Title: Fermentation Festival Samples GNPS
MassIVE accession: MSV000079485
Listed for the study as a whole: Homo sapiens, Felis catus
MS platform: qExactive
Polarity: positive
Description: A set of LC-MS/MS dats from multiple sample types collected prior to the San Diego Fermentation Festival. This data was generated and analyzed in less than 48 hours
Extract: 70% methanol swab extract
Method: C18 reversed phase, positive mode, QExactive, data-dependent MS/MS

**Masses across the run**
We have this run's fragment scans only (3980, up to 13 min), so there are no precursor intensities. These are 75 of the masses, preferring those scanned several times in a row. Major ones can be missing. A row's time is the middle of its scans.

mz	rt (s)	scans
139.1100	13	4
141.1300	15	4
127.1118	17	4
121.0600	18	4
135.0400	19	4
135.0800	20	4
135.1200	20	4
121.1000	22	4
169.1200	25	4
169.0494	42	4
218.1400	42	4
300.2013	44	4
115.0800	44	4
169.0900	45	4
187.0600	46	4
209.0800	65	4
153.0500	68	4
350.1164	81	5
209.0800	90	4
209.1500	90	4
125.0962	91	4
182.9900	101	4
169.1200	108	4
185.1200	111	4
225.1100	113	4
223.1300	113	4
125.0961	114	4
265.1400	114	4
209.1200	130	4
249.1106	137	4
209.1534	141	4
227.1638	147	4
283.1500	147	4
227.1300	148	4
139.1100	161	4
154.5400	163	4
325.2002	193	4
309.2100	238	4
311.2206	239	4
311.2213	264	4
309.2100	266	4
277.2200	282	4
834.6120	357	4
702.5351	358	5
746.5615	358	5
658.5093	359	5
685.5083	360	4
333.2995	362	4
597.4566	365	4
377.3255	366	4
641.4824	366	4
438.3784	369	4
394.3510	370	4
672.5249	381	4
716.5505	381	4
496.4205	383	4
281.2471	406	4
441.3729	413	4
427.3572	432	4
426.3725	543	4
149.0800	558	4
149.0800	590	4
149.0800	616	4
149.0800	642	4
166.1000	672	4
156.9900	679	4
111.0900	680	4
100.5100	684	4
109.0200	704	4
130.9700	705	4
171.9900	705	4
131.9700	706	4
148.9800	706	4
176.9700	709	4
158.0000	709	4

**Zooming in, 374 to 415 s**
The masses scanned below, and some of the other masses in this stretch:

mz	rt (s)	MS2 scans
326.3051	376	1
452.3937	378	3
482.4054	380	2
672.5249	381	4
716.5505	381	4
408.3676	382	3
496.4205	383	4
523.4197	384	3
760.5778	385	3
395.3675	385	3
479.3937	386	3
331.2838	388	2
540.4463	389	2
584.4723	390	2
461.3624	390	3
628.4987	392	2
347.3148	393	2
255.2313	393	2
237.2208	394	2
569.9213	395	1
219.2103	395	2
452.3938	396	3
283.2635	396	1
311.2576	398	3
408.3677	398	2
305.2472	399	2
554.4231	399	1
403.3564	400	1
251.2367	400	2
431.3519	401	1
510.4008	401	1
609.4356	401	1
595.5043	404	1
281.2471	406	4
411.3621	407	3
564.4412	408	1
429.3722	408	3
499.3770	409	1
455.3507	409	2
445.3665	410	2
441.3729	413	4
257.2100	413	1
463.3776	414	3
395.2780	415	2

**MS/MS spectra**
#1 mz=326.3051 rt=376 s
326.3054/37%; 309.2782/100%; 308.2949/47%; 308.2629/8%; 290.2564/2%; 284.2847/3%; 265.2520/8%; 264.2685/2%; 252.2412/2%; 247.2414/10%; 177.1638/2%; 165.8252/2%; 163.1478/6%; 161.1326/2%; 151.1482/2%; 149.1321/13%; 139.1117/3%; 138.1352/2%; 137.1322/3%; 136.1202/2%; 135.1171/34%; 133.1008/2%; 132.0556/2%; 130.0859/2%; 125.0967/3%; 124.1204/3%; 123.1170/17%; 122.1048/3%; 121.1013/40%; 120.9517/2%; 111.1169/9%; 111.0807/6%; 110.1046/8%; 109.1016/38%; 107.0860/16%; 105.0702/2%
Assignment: C20H39NO2, [M+H]+: NAE 18:1 or an isomer (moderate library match).
Peak formulas, by exact mass:
- m/z 326.3054 C20H40NO2+ precursor
- m/z 309.2782 C20H37O2+ (NH3 lost)
- m/z 308.2949 C20H38NO+ (H2O lost)
- m/z 177.1638 C13H21+
- m/z 163.1478 C12H19+
- m/z 151.1482 C11H19+
- m/z 149.1321 C11H17+
- m/z 139.1117 C9H15O+
- m/z 137.1322 C10H17+
- m/z 135.1171 C10H15+
- m/z 125.0967 C8H13O+
- m/z 123.1170 C9H15+
- m/z 111.1169 C8H15+
- m/z 111.0807 C7H11O+
- m/z 109.1016 C8H13+
- m/z 107.0860 C8H11+
- m/z 105.0702 C8H9+

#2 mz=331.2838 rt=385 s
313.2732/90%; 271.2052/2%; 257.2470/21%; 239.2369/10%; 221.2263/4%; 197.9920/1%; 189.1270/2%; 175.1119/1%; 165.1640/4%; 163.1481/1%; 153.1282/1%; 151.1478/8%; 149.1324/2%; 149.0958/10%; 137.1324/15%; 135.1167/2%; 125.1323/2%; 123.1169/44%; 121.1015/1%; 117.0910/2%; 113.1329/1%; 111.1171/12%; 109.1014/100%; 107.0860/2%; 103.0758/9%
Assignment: Tentative: MG 16:0 (C19H38O4, [M+H]+).
Peak formulas, by exact mass:
- m/z 313.2732 C19H37O3+ (H2O lost)
- m/z 257.2470 C16H33O2+ (C3H6O2 lost)
- m/z 239.2369 C16H31O+ (C3H8O3 lost)
- m/z 221.2263 C16H29+
- m/z 165.1640 C12H21+
- m/z 151.1478 C11H19+
- m/z 137.1324 C10H17+
- m/z 135.1167 C10H15+
- m/z 125.1323 C9H17+
- m/z 123.1169 C9H15+
- m/z 111.1171 C8H15+
- m/z 109.1014 C8H13+

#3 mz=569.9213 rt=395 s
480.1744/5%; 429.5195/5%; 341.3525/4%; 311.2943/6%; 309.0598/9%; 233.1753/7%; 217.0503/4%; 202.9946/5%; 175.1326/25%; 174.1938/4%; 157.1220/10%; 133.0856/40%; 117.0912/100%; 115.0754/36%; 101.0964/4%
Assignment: Small ions: 117.0912 C6H13O2+, 115.0754 C6H11O2+.

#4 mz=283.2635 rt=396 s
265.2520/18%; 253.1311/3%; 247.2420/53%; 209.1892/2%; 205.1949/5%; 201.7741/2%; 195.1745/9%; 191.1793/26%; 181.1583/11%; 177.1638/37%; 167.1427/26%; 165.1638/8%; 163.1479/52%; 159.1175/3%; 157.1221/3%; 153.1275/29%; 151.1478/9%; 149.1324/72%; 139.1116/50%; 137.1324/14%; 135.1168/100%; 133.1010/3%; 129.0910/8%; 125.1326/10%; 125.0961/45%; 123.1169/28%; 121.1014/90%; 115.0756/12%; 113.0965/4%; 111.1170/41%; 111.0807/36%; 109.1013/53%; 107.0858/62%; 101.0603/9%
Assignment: [M+H]+ of C18H34O2. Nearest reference: FA 18:1; the fit is partial.
Peak formulas, by exact mass:
- m/z 265.2520 C18H33O+ (H2O lost)
- m/z 247.2420 C18H31+ (2 H2O lost)
- m/z 209.1892 C14H25O+ (C4H10O lost)
- m/z 205.1949 C15H25+
- m/z 195.1745 C13H23O+ (C5H12O lost)
- m/z 181.1583 C12H21O+
- m/z 167.1427 C11H19O+
- m/z 165.1638 C12H21+
- m/z 153.1275 C10H17O+
- m/z 151.1478 C11H19+
- m/z 149.1324 C11H17+
- m/z 139.1116 C9H15O+
- m/z 137.1324 C10H17+
- m/z 135.1168 C10H15+
- m/z 129.0910 C7H13O2+
- m/z 125.1326 C9H17+
- m/z 125.0961 C8H13O+
- m/z 123.1169 C9H15+
- m/z 115.0756 C6H11O2+
- m/z 111.1170 C8H15+
- m/z 111.0807 C7H11O+
- m/z 109.1013 C8H13+
- m/z 107.0858 C8H11+

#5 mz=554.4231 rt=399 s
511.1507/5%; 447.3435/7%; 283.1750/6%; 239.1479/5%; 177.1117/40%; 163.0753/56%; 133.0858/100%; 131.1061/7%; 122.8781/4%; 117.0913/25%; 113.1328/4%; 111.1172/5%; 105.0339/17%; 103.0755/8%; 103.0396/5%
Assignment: Small ions: 133.0858 C6H13O3+, 117.0913 C6H13O2+, 103.0755 C5H11O2+, 103.0396 C4H7O3+.

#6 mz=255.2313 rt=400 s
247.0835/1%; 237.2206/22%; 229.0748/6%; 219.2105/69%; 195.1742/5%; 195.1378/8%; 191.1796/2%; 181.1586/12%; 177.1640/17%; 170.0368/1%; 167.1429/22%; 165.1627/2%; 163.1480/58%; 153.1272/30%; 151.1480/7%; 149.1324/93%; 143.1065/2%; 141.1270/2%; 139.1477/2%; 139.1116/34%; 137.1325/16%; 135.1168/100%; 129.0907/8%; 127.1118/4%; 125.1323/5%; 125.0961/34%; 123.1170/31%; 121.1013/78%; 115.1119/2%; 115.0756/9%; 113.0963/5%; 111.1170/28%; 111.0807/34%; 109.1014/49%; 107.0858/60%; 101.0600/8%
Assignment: Tentative: FA 16:1 (C16H30O2, [M+H]+). The chain is known only by its carbons and double bonds.
Peak formulas, by exact mass:
- m/z 177.1640 C13H21+
- m/z 167.1429 C11H19O+ (C5H12O lost)
- m/z 153.1272 C10H17O+
- m/z 151.1480 C11H19+
- m/z 141.1270 C9H17O+
- m/z 139.1477 C10H19+
- m/z 139.1116 C9H15O+
- m/z 137.1325 C10H17+
- m/z 135.1168 C10H15+
- m/z 127.1118 C8H15O+
- m/z 125.1323 C9H17+
- m/z 125.0961 C8H13O+
- m/z 123.1170 C9H15+
- m/z 115.1119 C7H15O+
- m/z 113.0963 C7H13O+
- m/z 111.1170 C8H15+
- m/z 111.0807 C7H11O+
- m/z 109.1014 C8H13+
- m/z 107.0858 C8H11+

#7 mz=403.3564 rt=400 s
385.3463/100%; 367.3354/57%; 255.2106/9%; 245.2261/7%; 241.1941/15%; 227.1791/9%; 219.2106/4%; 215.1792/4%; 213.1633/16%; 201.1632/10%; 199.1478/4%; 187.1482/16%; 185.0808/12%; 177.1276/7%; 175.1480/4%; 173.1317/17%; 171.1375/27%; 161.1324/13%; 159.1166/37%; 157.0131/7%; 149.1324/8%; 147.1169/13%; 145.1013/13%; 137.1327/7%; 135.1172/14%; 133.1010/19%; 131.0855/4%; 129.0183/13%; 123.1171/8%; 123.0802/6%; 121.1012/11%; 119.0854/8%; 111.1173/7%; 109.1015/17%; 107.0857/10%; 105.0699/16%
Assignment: [M+H]+ of C27H46O2; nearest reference CC(C)CCCC(C)C1CCC2C3CC4OC45CC(O)CCC5(C)C3CCC12C, or a close isomer. The spectrum does not separate it from 15-ketocholestane (CC(C)CCCC(C)C1CC(=O)C2C3CCC4CC(O)CCC4(C)C3CCC12C).
Peak formulas, by exact mass:
- m/z 385.3463 C27H45O+ (H2O lost)
- m/z 367.3354 C27H43+ (2 H2O lost)
- m/z 215.1792 C16H23+
- m/z 213.1633 C16H21+
- m/z 201.1632 C15H21+
- m/z 199.1478 C15H19+
- m/z 187.1482 C14H19+
- m/z 177.1276 C12H17O+
- m/z 175.1480 C13H19+
- m/z 173.1317 C13H17+
- m/z 161.1324 C12H17+
- m/z 159.1166 C12H15+
- m/z 149.1324 C11H17+
- m/z 147.1169 C11H15+
- m/z 145.1013 C11H13+
- m/z 135.1172 C10H15+
- m/z 133.1010 C10H13+
- m/z 131.0855 C10H11+
- m/z 123.1171 C9H15+
- m/z 119.0854 C9H11+
- m/z 109.1015 C8H13+
- m/z 107.0857 C8H11+
- m/z 105.0699 C8H9+

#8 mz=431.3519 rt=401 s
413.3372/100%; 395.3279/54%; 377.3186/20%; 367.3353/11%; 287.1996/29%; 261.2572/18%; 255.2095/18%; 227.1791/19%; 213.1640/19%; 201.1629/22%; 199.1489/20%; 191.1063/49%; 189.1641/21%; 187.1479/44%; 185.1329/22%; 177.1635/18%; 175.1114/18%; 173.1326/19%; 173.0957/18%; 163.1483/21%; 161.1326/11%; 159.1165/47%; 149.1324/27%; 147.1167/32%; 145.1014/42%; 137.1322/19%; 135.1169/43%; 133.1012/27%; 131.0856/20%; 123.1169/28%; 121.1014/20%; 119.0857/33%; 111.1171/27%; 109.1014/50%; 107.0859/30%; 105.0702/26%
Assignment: Small ions: 173.1326 C13H17+, 163.1483 C12H19+, 161.1326 C12H17+, 159.1165 C12H15+, 149.1324 C11H17+, 147.1167 C11H15+, 145.1014 C11H13+, 137.1322 C10H17+, 135.1169 C10H15+, 133.1012 C10H13+, 131.0856 C10H11+, 123.1169 C9H15+, 119.0857 C9H11+, 111.1171 C8H15+, 109.1014 C8H13+, 107.0859 C8H11+, 105.0702 C8H9+.

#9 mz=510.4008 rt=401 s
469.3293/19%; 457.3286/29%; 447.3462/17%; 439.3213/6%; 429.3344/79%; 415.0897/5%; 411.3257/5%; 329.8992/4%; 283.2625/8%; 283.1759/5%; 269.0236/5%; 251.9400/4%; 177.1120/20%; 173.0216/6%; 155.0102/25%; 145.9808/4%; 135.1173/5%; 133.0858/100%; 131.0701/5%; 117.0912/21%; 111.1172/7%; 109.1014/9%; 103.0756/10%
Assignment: Small ions: 135.1173 C10H15+, 117.0912 C6H13O2+, 111.1172 C8H15+, 109.1014 C8H13+, 103.0756 C5H11O2+.

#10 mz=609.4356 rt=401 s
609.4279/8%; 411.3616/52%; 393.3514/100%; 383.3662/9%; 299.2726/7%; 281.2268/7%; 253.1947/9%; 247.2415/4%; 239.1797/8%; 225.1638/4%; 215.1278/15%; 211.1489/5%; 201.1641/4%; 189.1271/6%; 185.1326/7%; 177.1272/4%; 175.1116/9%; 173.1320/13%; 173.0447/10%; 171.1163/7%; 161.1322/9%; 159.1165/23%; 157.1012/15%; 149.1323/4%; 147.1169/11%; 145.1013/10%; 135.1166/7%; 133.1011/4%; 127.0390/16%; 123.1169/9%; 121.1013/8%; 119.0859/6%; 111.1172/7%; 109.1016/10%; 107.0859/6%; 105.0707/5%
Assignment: Small ions: 173.1320 C13H17+, 171.1163 C13H15+, 161.1322 C12H17+, 159.1165 C12H15+, 157.1012 C12H13+, 147.1169 C11H15+, 145.1013 C11H13+, 135.1166 C10H15+, 127.0390 C6H7O3+, 123.1169 C9H15+, 119.0859 C9H11+, 111.1172 C8H15+, 109.1016 C8H13+, 107.0859 C8H11+, 105.0707 C8H9+.

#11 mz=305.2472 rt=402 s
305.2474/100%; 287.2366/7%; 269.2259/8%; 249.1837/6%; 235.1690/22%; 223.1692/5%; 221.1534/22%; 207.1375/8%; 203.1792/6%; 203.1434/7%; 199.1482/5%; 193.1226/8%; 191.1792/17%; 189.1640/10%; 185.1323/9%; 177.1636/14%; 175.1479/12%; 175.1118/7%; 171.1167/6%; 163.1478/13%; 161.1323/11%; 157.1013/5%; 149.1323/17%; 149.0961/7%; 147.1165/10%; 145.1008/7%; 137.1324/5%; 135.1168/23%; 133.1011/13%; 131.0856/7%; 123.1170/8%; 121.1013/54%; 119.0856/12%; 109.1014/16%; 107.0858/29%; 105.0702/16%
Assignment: C20H32O2, [M+H]+: FA 20:4 or an isomer (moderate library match). Double-bond position and branching are not determined.
Peak formulas, by exact mass:
- m/z 305.2474 C20H33O2+ precursor
- m/z 287.2366 C20H31O+ (H2O lost)
- m/z 269.2259 C20H29+ (2 H2O lost)
- m/z 235.1690 C15H23O2+ (C5H10 lost)
- m/z 223.1692 C14H23O2+ (C6H10 lost)
- m/z 221.1534 C14H21O2+ (C6H12 lost)
- m/z 207.1375 C13H19O2+ (C7H14 lost)
- m/z 203.1792 C15H23+
- m/z 203.1434 C14H19O+
- m/z 193.1226 C12H17O2+
- m/z 191.1792 C14H23+
- m/z 177.1636 C13H21+
- m/z 175.1479 C13H19+
- m/z 175.1118 C12H15O+
- m/z 163.1478 C12H19+
- m/z 161.1323 C12H17+
- m/z 149.1323 C11H17+
- m/z 149.0961 C10H13O+
- m/z 147.1165 C11H15+
- m/z 137.1324 C10H17+
- m/z 135.1168 C10H15+
- m/z 133.1011 C10H13+
- m/z 131.0856 C10H11+
- m/z 123.1170 C9H15+
- m/z 119.0856 C9H11+
- m/z 109.1014 C8H13+
- m/z 107.0858 C8H11+
- m/z 105.0702 C8H9+

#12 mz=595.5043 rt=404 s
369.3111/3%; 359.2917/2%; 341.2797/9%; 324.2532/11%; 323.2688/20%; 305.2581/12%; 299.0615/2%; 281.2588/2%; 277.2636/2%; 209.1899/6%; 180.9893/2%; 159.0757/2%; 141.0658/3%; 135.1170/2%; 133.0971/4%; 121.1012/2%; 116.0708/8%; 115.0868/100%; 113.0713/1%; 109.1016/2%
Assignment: Small ions: 116.0708 C5H10NO2+, 115.0868 C5H11N2O+.

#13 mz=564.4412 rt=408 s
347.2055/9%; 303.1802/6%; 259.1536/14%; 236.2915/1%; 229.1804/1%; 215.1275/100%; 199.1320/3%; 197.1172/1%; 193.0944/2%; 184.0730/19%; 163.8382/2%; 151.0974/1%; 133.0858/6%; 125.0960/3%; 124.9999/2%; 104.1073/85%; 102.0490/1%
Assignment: Small ions: 133.0858 C6H13O3+, 104.1073 C5H14NO+.

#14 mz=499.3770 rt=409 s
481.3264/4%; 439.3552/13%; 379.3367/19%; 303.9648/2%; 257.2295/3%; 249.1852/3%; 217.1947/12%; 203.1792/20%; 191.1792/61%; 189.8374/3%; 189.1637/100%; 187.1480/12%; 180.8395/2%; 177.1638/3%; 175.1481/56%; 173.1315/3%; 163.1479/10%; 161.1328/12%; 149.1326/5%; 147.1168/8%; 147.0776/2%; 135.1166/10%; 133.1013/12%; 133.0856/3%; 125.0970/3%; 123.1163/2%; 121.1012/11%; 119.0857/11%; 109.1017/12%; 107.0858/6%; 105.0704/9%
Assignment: Formula C32H50O4, ion [M+H]+. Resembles Ursolic acid 3-acetate (CC(=O)OC1CCC2(C)C(CCC3(C)C2CC=C2C4C(C)C(C)CCC4(C(=O)O)CCC23C)C1(C)C) but not peak for peak; possibly an isomer. Could also be Oleanolic acid 3-acetate (CC(=O)OC1CCC2(C)C(CCC3(C)C2CC=C2C4CC(C)(C)CCC4(C(=O)O)CCC23C)C1(C)C).
Peak formulas, by exact mass:
- m/z 439.3552 C30H47O2+ (C2H4O2 lost)
- m/z 249.1852 C16H25O2+
- m/z 217.1947 C16H25+
- m/z 203.1792 C15H23+
- m/z 191.1792 C14H23+
- m/z 189.1637 C14H21+
- m/z 177.1638 C13H21+
- m/z 175.1481 C13H19+
- m/z 163.1479 C12H19+
- m/z 161.1328 C12H17+
- m/z 149.1326 C11H17+
- m/z 147.1168 C11H15+
- m/z 135.1166 C10H15+
- m/z 133.1013 C10H13+
- m/z 123.1163 C9H15+
- m/z 119.0857 C9H11+
- m/z 109.1017 C8H13+
- m/z 107.0858 C8H11+
- m/z 105.0704 C8H9+

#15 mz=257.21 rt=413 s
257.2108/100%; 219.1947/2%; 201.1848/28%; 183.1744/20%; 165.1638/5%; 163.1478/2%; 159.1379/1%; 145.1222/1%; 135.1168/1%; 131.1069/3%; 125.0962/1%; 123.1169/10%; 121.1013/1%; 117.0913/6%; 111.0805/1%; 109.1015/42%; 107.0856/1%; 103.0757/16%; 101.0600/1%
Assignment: Small ions: 165.1638 C12H21+, 131.1069 C7H15O2+, 123.1169 C9H15+, 117.0913 C6H13O2+, 109.1015 C8H13+, 103.0757 C5H11O2+.

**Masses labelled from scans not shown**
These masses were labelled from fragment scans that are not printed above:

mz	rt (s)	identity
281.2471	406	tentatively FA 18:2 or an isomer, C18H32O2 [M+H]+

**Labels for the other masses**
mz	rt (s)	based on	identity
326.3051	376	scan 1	tentatively NAE 18:1 or an isomer, C20H39NO2 [M+H]+
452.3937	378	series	probably an ethoxylated polymer, one of a series 44.026 Da apart in neutral mass
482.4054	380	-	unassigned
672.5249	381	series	probably an ethoxylated polymer, one of a series 44.026 Da apart in neutral mass
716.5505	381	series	probably an ethoxylated polymer, one of a series 44.026 Da apart in neutral mass
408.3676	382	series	probably an ethoxylated polymer, one of a series 44.026 Da apart in neutral mass
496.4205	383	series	probably an ethoxylated polymer, one of a series 44.026 Da apart in neutral mass
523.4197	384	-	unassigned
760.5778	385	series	probably an ethoxylated polymer, one of a series 44.026 Da apart in neutral mass
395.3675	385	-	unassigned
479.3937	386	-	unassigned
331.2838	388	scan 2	tentatively MG 16:0 or an isomer, C19H38O4 [M+H]+
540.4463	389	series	probably an ethoxylated polymer, one of a series 44.026 Da apart in neutral mass
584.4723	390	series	probably an ethoxylated polymer, one of a series 44.026 Da apart in neutral mass
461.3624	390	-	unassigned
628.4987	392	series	probably an ethoxylated polymer, one of a series 44.026 Da apart in neutral mass
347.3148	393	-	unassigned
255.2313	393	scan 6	tentatively FA 16:1 or an isomer, C16H30O2 [M+H]+
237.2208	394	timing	probably [M+H-H2O]+ of the molecule that gives 255.2313 (tentatively FA 16:1 or an isomer)
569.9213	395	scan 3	unassigned
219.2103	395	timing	probably [M+H-2H2O]+ of the molecule that gives 255.2313 (tentatively FA 16:1 or an isomer)
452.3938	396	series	probably an ethoxylated polymer, one of a series 44.026 Da apart in neutral mass
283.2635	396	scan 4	tentatively FA 18:1 or an isomer, C18H34O2 [M+H]+
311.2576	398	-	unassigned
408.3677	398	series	probably an ethoxylated polymer, one of a series 44.026 Da apart in neutral mass
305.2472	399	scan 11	tentatively FA 20:4 or an isomer, C20H32O2 [M+H]+
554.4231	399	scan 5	unassigned
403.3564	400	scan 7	tentatively CC(C)CCCC(C)C1CCC2C3CC4OC45CC(O)CCC5(C)C3CCC12C or an isomer, C27H46O2 [M+H]+
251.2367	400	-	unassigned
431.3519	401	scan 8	unassigned
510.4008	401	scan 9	unassigned
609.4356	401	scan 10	unassigned
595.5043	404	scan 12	unassigned
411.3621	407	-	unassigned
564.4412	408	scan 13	unassigned
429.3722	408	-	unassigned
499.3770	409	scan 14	tentatively Ursolic acid 3-acetate or an isomer, C32H50O4 [M+H]+
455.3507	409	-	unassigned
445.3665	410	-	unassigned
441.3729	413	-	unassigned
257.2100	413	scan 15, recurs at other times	unassigned (perhaps background, or a peak's tail)
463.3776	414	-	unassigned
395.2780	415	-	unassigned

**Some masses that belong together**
- At 393 s, 3 masses probably come from one molecule, tentatively FA 16:1 or an isomer (C16H30O2): 255.2313 [M+H]+, 237.2208 [M+H-H2O]+ and 219.2103 [M+H-2H2O]+.